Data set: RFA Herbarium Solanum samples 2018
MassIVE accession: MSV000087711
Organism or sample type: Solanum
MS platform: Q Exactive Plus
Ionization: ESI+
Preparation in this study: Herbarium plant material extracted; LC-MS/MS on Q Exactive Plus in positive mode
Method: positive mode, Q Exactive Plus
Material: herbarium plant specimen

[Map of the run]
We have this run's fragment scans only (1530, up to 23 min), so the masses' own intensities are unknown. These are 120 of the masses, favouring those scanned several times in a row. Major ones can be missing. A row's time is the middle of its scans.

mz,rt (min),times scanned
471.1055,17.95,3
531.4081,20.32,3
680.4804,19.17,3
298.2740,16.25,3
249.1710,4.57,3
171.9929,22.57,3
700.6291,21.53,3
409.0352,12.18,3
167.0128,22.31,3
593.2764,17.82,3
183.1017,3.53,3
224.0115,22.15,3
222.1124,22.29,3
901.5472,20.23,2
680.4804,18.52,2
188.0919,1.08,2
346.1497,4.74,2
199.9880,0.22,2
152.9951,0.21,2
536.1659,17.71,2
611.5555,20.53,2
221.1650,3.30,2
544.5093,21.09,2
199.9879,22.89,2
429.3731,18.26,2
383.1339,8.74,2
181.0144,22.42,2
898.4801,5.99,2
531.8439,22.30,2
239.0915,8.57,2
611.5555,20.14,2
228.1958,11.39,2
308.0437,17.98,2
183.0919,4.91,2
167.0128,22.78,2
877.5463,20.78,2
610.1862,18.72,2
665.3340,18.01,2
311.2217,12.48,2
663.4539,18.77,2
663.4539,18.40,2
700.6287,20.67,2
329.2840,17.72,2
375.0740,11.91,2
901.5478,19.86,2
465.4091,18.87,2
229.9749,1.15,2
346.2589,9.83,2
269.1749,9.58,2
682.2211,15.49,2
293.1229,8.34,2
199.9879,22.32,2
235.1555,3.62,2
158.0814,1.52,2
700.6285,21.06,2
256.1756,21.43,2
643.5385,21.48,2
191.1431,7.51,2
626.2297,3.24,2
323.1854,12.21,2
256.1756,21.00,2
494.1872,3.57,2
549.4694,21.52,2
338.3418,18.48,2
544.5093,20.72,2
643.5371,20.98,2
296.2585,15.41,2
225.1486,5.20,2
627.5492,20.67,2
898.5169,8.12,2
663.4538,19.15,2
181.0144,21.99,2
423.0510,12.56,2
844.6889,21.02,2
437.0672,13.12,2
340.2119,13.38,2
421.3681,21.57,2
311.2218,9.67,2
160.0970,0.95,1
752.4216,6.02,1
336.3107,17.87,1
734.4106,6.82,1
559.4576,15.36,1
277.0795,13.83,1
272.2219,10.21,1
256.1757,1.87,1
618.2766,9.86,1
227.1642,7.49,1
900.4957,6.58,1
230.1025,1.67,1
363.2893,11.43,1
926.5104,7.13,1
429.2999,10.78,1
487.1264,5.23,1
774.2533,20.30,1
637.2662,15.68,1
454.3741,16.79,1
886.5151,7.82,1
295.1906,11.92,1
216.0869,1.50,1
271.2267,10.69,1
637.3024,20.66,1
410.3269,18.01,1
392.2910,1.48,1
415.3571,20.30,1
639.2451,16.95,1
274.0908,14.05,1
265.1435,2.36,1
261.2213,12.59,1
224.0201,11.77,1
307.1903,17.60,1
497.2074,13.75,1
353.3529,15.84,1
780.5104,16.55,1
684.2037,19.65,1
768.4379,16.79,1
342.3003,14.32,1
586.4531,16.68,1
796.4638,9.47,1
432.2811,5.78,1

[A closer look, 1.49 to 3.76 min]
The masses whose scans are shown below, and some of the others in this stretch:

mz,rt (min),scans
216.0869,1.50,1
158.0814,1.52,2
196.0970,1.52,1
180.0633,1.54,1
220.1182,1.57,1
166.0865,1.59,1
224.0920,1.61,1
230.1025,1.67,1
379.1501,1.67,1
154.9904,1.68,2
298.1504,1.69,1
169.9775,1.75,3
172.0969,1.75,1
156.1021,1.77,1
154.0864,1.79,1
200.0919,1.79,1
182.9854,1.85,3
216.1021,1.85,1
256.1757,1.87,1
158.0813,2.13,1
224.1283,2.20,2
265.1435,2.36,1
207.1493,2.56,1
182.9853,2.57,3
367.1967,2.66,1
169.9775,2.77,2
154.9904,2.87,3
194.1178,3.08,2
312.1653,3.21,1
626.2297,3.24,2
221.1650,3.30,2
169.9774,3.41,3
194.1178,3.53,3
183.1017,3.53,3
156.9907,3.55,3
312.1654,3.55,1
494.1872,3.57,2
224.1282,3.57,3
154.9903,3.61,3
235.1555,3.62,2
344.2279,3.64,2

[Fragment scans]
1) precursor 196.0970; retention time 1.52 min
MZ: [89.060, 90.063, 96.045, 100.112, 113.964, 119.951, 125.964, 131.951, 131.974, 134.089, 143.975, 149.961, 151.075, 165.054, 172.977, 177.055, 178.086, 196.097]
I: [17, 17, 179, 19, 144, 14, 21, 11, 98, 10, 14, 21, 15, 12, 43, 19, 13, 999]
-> Tentative composition C10H14NO3+.

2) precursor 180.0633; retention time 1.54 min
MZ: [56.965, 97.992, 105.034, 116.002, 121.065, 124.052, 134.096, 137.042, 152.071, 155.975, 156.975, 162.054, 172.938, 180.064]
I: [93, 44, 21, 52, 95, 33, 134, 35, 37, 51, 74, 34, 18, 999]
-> Ion formula C7H11NNaO3+; adduct and structure open. Another ion of the same compound would help confirm this.

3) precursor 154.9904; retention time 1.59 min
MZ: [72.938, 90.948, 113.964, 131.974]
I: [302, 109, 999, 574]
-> Likely inorganic or metal-containing ion.

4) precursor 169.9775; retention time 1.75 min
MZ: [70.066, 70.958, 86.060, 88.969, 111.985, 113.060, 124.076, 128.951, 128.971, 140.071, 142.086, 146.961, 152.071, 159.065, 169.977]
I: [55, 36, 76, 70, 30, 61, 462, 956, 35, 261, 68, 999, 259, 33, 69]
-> Probably not a sample metabolite as such: iron adduct ion, FeC4H6N2O2+.

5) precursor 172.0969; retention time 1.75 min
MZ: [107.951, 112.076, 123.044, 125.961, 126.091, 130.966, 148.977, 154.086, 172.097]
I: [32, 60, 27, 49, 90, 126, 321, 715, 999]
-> Likely formula C8H13NO3 ([M+H]+, ion C8H14NO3+).
Annotated peaks: 112.076: C6H10NO+ loss of C2H4O2 | 126.091: C7H12NO+ loss of CH2O2 | 154.086: C8H12NO2+ loss of H2O | 172.097: precursor

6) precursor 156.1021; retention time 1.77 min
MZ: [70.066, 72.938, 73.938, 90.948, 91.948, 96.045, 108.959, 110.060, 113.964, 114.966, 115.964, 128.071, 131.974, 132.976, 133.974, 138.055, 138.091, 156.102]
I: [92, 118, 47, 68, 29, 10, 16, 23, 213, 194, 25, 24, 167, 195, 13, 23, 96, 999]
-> Precursor loses H2O to 138.091, C2H4 to 128.071, C2H6O to 110.060. Small ions: 138.091 C8H12NO+, 128.071 C6H10NO2+, 110.060 C6H8NO+.

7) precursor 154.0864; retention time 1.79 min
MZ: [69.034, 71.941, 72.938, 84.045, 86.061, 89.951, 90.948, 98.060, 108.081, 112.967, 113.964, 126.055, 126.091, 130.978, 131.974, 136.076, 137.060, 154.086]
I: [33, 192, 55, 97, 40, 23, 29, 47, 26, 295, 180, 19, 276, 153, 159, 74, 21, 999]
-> Ion formula C8H12NO2+; adduct and structure open.

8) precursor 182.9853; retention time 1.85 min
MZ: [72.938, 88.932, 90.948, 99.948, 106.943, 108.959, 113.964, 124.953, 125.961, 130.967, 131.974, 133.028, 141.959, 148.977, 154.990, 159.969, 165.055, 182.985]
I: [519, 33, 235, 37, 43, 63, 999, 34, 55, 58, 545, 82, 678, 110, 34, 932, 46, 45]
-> Likely inorganic or metal-containing ion.

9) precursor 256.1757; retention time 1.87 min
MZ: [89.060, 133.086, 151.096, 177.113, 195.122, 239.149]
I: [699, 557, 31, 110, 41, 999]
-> [M+NH4]+ of C10H22O6; probably pentaethylene glycol, OCCOCCOCCOCCOCCO or a near isomer.
Ranked candidates for C10H22O6 [M+NH4]+: pentaethylene glycol, OCCOCCOCCOCCOCCO: 46% | other: 54%
Annotated peaks: 89.060: C4H9O2+ | 133.086: C6H13O3+ | 177.113: C8H17O4+ | 195.122: C8H19O5+ loss of C2H7NO | 239.149: C10H23O6+ loss of NH3

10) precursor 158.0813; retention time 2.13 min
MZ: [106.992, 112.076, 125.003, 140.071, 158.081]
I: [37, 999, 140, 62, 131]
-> Ion formula C7H12NO3+; adduct and structure open.
Ranked candidates for C7H13NO4 [M+H-H2O]+: 2-aminoheptanedioic acid, NC(CCCCC(=O)O)C(=O)O: 28% | other: 72%
Annotated peaks: 112.076: C6H10NO+ loss of CH2O2 | 140.071: C7H10NO2+ loss of H2O | 158.081: precursor

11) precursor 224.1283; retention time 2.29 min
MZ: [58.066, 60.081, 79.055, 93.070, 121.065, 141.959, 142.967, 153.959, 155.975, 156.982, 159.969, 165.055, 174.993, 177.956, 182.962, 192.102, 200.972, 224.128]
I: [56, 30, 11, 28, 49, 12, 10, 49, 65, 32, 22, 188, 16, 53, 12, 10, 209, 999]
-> Tentative composition C12H18NO3+.

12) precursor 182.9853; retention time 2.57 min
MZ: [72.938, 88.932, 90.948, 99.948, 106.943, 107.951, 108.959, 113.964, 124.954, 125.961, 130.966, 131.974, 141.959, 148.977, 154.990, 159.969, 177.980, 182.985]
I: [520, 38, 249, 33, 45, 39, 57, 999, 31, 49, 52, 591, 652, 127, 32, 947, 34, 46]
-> Likely inorganic or metal-containing ion.

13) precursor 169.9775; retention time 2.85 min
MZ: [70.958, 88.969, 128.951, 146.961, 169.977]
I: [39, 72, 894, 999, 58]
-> Likely inorganic or metal-containing ion.

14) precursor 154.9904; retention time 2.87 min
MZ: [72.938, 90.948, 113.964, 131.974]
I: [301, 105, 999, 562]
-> Likely inorganic or metal-containing ion.

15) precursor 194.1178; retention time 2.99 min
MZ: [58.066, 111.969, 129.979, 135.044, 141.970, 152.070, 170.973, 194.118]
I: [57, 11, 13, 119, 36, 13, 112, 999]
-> Likely formula C11H15NO2 ([M+H]+, ion C11H16NO2+). This scan alone may not settle the call.
Annotated peaks: 58.066: C3H8N+ | 135.044: C8H7O2+ loss of C3H9N | 152.070: C8H10NO2+ loss of C3H6 | 194.118: precursor

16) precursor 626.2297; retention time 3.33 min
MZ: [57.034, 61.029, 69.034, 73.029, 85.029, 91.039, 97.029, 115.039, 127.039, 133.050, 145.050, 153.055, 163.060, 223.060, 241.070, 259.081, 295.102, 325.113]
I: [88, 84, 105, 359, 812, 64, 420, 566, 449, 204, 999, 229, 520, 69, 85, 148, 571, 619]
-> Likely formula C25H36O17 ([M+NH4]+, ion C25H40NO17+).
Annotated peaks: 57.034: C3H5O+ | 61.029: C2H5O2+ | 69.034: C4H5O+ | 73.029: C3H5O2+ | 85.029: C4H5O2+ | 91.039: C3H7O3+ | 97.029: C5H5O2+ | 115.039: C5H7O3+ | 127.039: C6H7O3+ | 133.050: C5H9O4+ | 145.050: C6H9O4+ | 153.055: C8H9O3+ | 163.060: C6H11O5+ | 223.060: C11H11O5+ | 241.070: C11H13O6+ | 259.081: C11H15O7+ | 295.102: C11H19O9+ | 325.113: C12H21O10+

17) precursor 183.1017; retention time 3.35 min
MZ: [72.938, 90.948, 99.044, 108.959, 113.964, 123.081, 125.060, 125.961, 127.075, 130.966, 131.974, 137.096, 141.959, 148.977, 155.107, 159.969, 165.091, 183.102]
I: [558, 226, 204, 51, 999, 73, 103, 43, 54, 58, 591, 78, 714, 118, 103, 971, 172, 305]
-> Likely inorganic or metal-containing ion.

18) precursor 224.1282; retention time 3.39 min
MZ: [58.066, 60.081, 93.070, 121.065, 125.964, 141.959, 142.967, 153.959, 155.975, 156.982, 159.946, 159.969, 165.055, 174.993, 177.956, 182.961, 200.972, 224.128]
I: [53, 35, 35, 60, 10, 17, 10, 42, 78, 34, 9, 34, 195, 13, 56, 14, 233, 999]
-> Tentative composition C12H18NO3+.

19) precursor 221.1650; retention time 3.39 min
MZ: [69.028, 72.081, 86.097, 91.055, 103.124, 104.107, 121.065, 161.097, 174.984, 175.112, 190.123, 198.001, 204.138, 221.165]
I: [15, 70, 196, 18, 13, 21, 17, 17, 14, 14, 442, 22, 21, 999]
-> Likely formula C13H20N2O ([M+H]+, ion C13H21N2O+). Class: Benzene and substituted derivatives.
Ranked candidates for C13H20N2O [M+H]+: CNCCCCNC(=O)Cc1ccccc1 (in silico): 17% | other: 83%
Annotated peaks: 72.081: C4H10N+ | 86.097: C5H12N+ | 91.055: C7H7+ | 104.107: C5H14NO+ | 190.123: C12H16NO+ loss of CH5N | 204.138: C13H18NO+ loss of NH3 | 221.165: precursor

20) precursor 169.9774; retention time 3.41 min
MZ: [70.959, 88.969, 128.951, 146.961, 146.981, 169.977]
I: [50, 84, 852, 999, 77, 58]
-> Likely inorganic or metal-containing ion.

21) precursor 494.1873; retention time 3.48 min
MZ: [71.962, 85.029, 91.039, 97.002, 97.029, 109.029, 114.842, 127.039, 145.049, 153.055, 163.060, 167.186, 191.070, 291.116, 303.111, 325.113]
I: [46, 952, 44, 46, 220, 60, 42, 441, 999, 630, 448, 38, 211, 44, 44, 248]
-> Likely formula C20H28O13 ([M+NH4]+, ion C20H32NO13+).
Ranked candidates for C20H28O13 [M+NH4]+: COC(=O)c1ccc(OC2OC(CO)C(O)C(O)C2OC2OC(CO)C(O)C(O)C2O)cc1: 9% | COC(=O)c1ccc(OC2OC(CO)C(OC3OC(CO)C(O)C(O)C3O)C(O)C2O)cc1: 7% | COC(=O)c1ccccc1OC1OC(COC2OC(CO)C(O)C(O)C2O)C(O)C(O)C1O (in silico): 7% | COC(=O)c1ccccc1OC1OC(CO)C(O)C(O)C1OC1OC(CO)C(O)C(O)C1O: 4% | COC(=O)c1ccccc1OC1OC(CO)C(OC2OC(CO)C(O)C(O)C2O)C(O)C1O: 3% | other: 70%
Annotated peaks: 85.029: C4H5O2+ | 91.039: C3H7O3+ | 97.029: C5H5O2+ | 109.029: C6H5O2+ | 127.039: C6H7O3+ | 145.049: C6H9O4+ | 153.055: C8H9O3+ | 163.060: C6H11O5+ | 191.070: C11H11O3+ | 325.113: C12H21O10+

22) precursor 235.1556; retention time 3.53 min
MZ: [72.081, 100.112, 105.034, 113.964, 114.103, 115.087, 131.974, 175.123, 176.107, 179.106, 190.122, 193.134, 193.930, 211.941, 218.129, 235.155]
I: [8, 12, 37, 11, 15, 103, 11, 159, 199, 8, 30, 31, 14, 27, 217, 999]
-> Ion formula C12H19N4O+; adduct and structure open. Class: Benzene and substituted derivatives.
Annotated peaks: 100.112: C6H14N+ | 105.034: C7H5O+ | 114.103: C5H12N3+ | 115.087: C5H11N2O+ | 175.123: C11H15N2+ loss of CH4N2O | 176.107: C11H14NO+ loss of CH5N3 | 193.134: C11H17N2O+ loss of CH2N2 | 218.129: C12H16N3O+ loss of NH3 | 235.155: precursor

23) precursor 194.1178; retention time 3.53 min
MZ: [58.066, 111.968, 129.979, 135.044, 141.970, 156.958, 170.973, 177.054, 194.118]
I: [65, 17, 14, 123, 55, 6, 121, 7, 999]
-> Ion formula C11H16NO2+; adduct and structure open. This scan alone may not settle the call.

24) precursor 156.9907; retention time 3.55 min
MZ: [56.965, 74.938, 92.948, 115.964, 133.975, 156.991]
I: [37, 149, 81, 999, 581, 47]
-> Likely inorganic or metal-containing ion.

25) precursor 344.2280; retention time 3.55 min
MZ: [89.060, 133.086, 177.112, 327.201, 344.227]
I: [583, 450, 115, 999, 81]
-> [M+NH4]+ of C14H30O8: heptaethylene glycol, OCCOCCOCCOCCOCCOCCOCCO. Class: Organooxygen compounds.
Ranked candidates for C14H30O8 [M+NH4]+: heptaethylene glycol, OCCOCCOCCOCCOCCOCCOCCO: 94% | other: 6%
Annotated peaks: 89.060: C4H9O2+ (piece *CCOCCO) | 133.086: C6H13O3+ (piece *CCOCCOCCO) | 177.112: C8H17O4+ (piece *CCOCCOCCOCCO) | 327.201: C14H31O8+ loss of NH3 | 344.227: precursor

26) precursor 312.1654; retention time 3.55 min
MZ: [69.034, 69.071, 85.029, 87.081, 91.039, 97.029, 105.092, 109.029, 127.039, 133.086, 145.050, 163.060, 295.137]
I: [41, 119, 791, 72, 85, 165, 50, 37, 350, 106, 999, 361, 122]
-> Likely formula C12H22O8 ([M+NH4]+, ion C12H26NO8+).
Annotated peaks: 69.034: C4H5O+ | 69.071: C5H9+ | 85.029: C4H5O2+ | 87.081: C5H11O+ | 91.039: C3H7O3+ | 97.029: C5H5O2+ | 105.092: C5H13O2+ | 127.039: C6H7O3+ | 133.086: C6H13O3+ | 145.050: C6H9O4+ | 163.060: C6H11O5+

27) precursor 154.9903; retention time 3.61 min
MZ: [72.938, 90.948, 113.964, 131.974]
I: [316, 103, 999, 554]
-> Likely inorganic or metal-containing ion.

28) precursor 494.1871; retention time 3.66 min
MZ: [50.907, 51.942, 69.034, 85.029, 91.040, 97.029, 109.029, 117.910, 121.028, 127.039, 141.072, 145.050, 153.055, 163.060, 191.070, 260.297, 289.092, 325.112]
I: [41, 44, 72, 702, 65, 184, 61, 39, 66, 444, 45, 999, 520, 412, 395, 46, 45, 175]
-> Likely formula C20H28O13 ([M+NH4]+, ion C20H32NO13+).
Ranked candidates for C20H28O13 [M+NH4]+: COC(=O)c1ccc(OC2OC(CO)C(O)C(O)C2OC2OC(CO)C(O)C(O)C2O)cc1: 9% | COC(=O)c1ccc(OC2OC(CO)C(OC3OC(CO)C(O)C(O)C3O)C(O)C2O)cc1: 7% | COC(=O)c1ccccc1OC1OC(COC2OC(CO)C(O)C(O)C2O)C(O)C(O)C1O (in silico): 7% | COC(=O)c1ccccc1OC1OC(CO)C(O)C(O)C1OC1OC(CO)C(O)C(O)C1O: 4% | COC(=O)c1ccccc1OC1OC(CO)C(OC2OC(CO)C(O)C(O)C2O)C(O)C1O: 3% | other: 70%
Annotated peaks: 69.034: C4H5O+ | 85.029: C4H5O2+ | 91.040: C3H7O3+ | 97.029: C5H5O2+ | 109.029: C6H5O2+ | 121.028: C7H5O2+ | 127.039: C6H7O3+ | 145.050: C6H9O4+ | 153.055: C8H9O3+ | 163.060: C6H11O5+ | 191.070: C11H11O3+ | 289.092: C12H17O8+ | 325.112: C12H21O10+

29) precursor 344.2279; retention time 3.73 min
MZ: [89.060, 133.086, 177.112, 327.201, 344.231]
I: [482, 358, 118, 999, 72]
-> [M+NH4]+ of C14H30O8: heptaethylene glycol, OCCOCCOCCOCCOCCOCCOCCO. Class: Organooxygen compounds.
Ranked candidates for C14H30O8 [M+NH4]+: heptaethylene glycol, OCCOCCOCCOCCOCCOCCOCCO: 93% | other: 7%
Annotated peaks: 89.060: C4H9O2+ (piece *CCOCCO) | 133.086: C6H13O3+ (piece *CCOCCOCCO) | 177.112: C8H17O4+ (piece *CCOCCOCCOCCO) | 327.201: C14H31O8+ loss of NH3 | 344.231: precursor

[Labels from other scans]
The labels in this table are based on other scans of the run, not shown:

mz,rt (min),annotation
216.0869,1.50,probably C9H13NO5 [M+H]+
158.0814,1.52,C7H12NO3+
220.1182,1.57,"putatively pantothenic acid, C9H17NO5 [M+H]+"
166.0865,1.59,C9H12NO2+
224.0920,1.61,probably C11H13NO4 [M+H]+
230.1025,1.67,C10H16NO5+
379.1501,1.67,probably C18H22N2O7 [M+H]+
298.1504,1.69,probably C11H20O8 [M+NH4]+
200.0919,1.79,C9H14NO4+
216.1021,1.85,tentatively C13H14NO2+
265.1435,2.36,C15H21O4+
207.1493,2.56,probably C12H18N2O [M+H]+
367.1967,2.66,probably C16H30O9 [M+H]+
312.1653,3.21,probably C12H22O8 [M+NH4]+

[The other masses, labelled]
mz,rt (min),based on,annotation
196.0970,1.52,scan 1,tentatively C10H14NO3+
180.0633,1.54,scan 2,probably C7H11NNaO3+
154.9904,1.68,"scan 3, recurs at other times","probably an inorganic or metal-containing ion (perhaps background, or a peak's tail)"
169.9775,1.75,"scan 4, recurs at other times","probably an iron adduct ion (perhaps background, or a peak's tail)"
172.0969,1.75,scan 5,probably C8H13NO3 [M+H]+
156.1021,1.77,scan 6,no label
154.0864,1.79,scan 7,probably C8H12NO2+
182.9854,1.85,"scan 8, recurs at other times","probably an inorganic or metal-containing ion (perhaps background, or a peak's tail)"
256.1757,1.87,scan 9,"likely pentaethylene glycol or an isomer, C10H22O6 [M+NH4]+, usually a lab contaminant"
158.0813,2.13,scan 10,C7H12NO3+
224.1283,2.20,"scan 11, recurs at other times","tentatively C12H18NO3+ (perhaps background, or a peak's tail)"
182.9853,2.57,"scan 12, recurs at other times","probably an inorganic or metal-containing ion (perhaps background, or a peak's tail)"
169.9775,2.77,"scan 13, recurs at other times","probably an inorganic or metal-containing ion (perhaps background, or a peak's tail)"
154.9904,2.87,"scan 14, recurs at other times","probably an inorganic or metal-containing ion (perhaps background, or a peak's tail)"
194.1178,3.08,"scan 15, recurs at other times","probably C11H15NO2 [M+H]+ (perhaps background, or a peak's tail)"
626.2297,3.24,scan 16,probably C25H36O17 [M+NH4]+
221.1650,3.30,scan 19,probably C13H20N2O [M+H]+
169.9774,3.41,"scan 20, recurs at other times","probably an inorganic or metal-containing ion (perhaps background, or a peak's tail)"
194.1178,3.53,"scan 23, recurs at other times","probably C11H16NO2+ (perhaps background, or a peak's tail)"
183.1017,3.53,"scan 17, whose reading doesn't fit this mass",no label
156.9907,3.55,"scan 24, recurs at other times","probably an inorganic or metal-containing ion (perhaps background, or a peak's tail)"
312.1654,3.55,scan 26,probably C12H22O8 [M+NH4]+
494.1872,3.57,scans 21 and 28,probably C20H28O13 [M+NH4]+
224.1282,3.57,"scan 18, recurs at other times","tentatively C12H18NO3+ (perhaps background, or a peak's tail)"
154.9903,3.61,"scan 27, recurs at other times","probably an inorganic or metal-containing ion (perhaps background, or a peak's tail)"
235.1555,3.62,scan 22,C12H19N4O+
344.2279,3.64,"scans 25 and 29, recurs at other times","heptaethylene glycol, C14H30O8 [M+NH4]+, usually a lab contaminant (perhaps background, or a peak's tail)"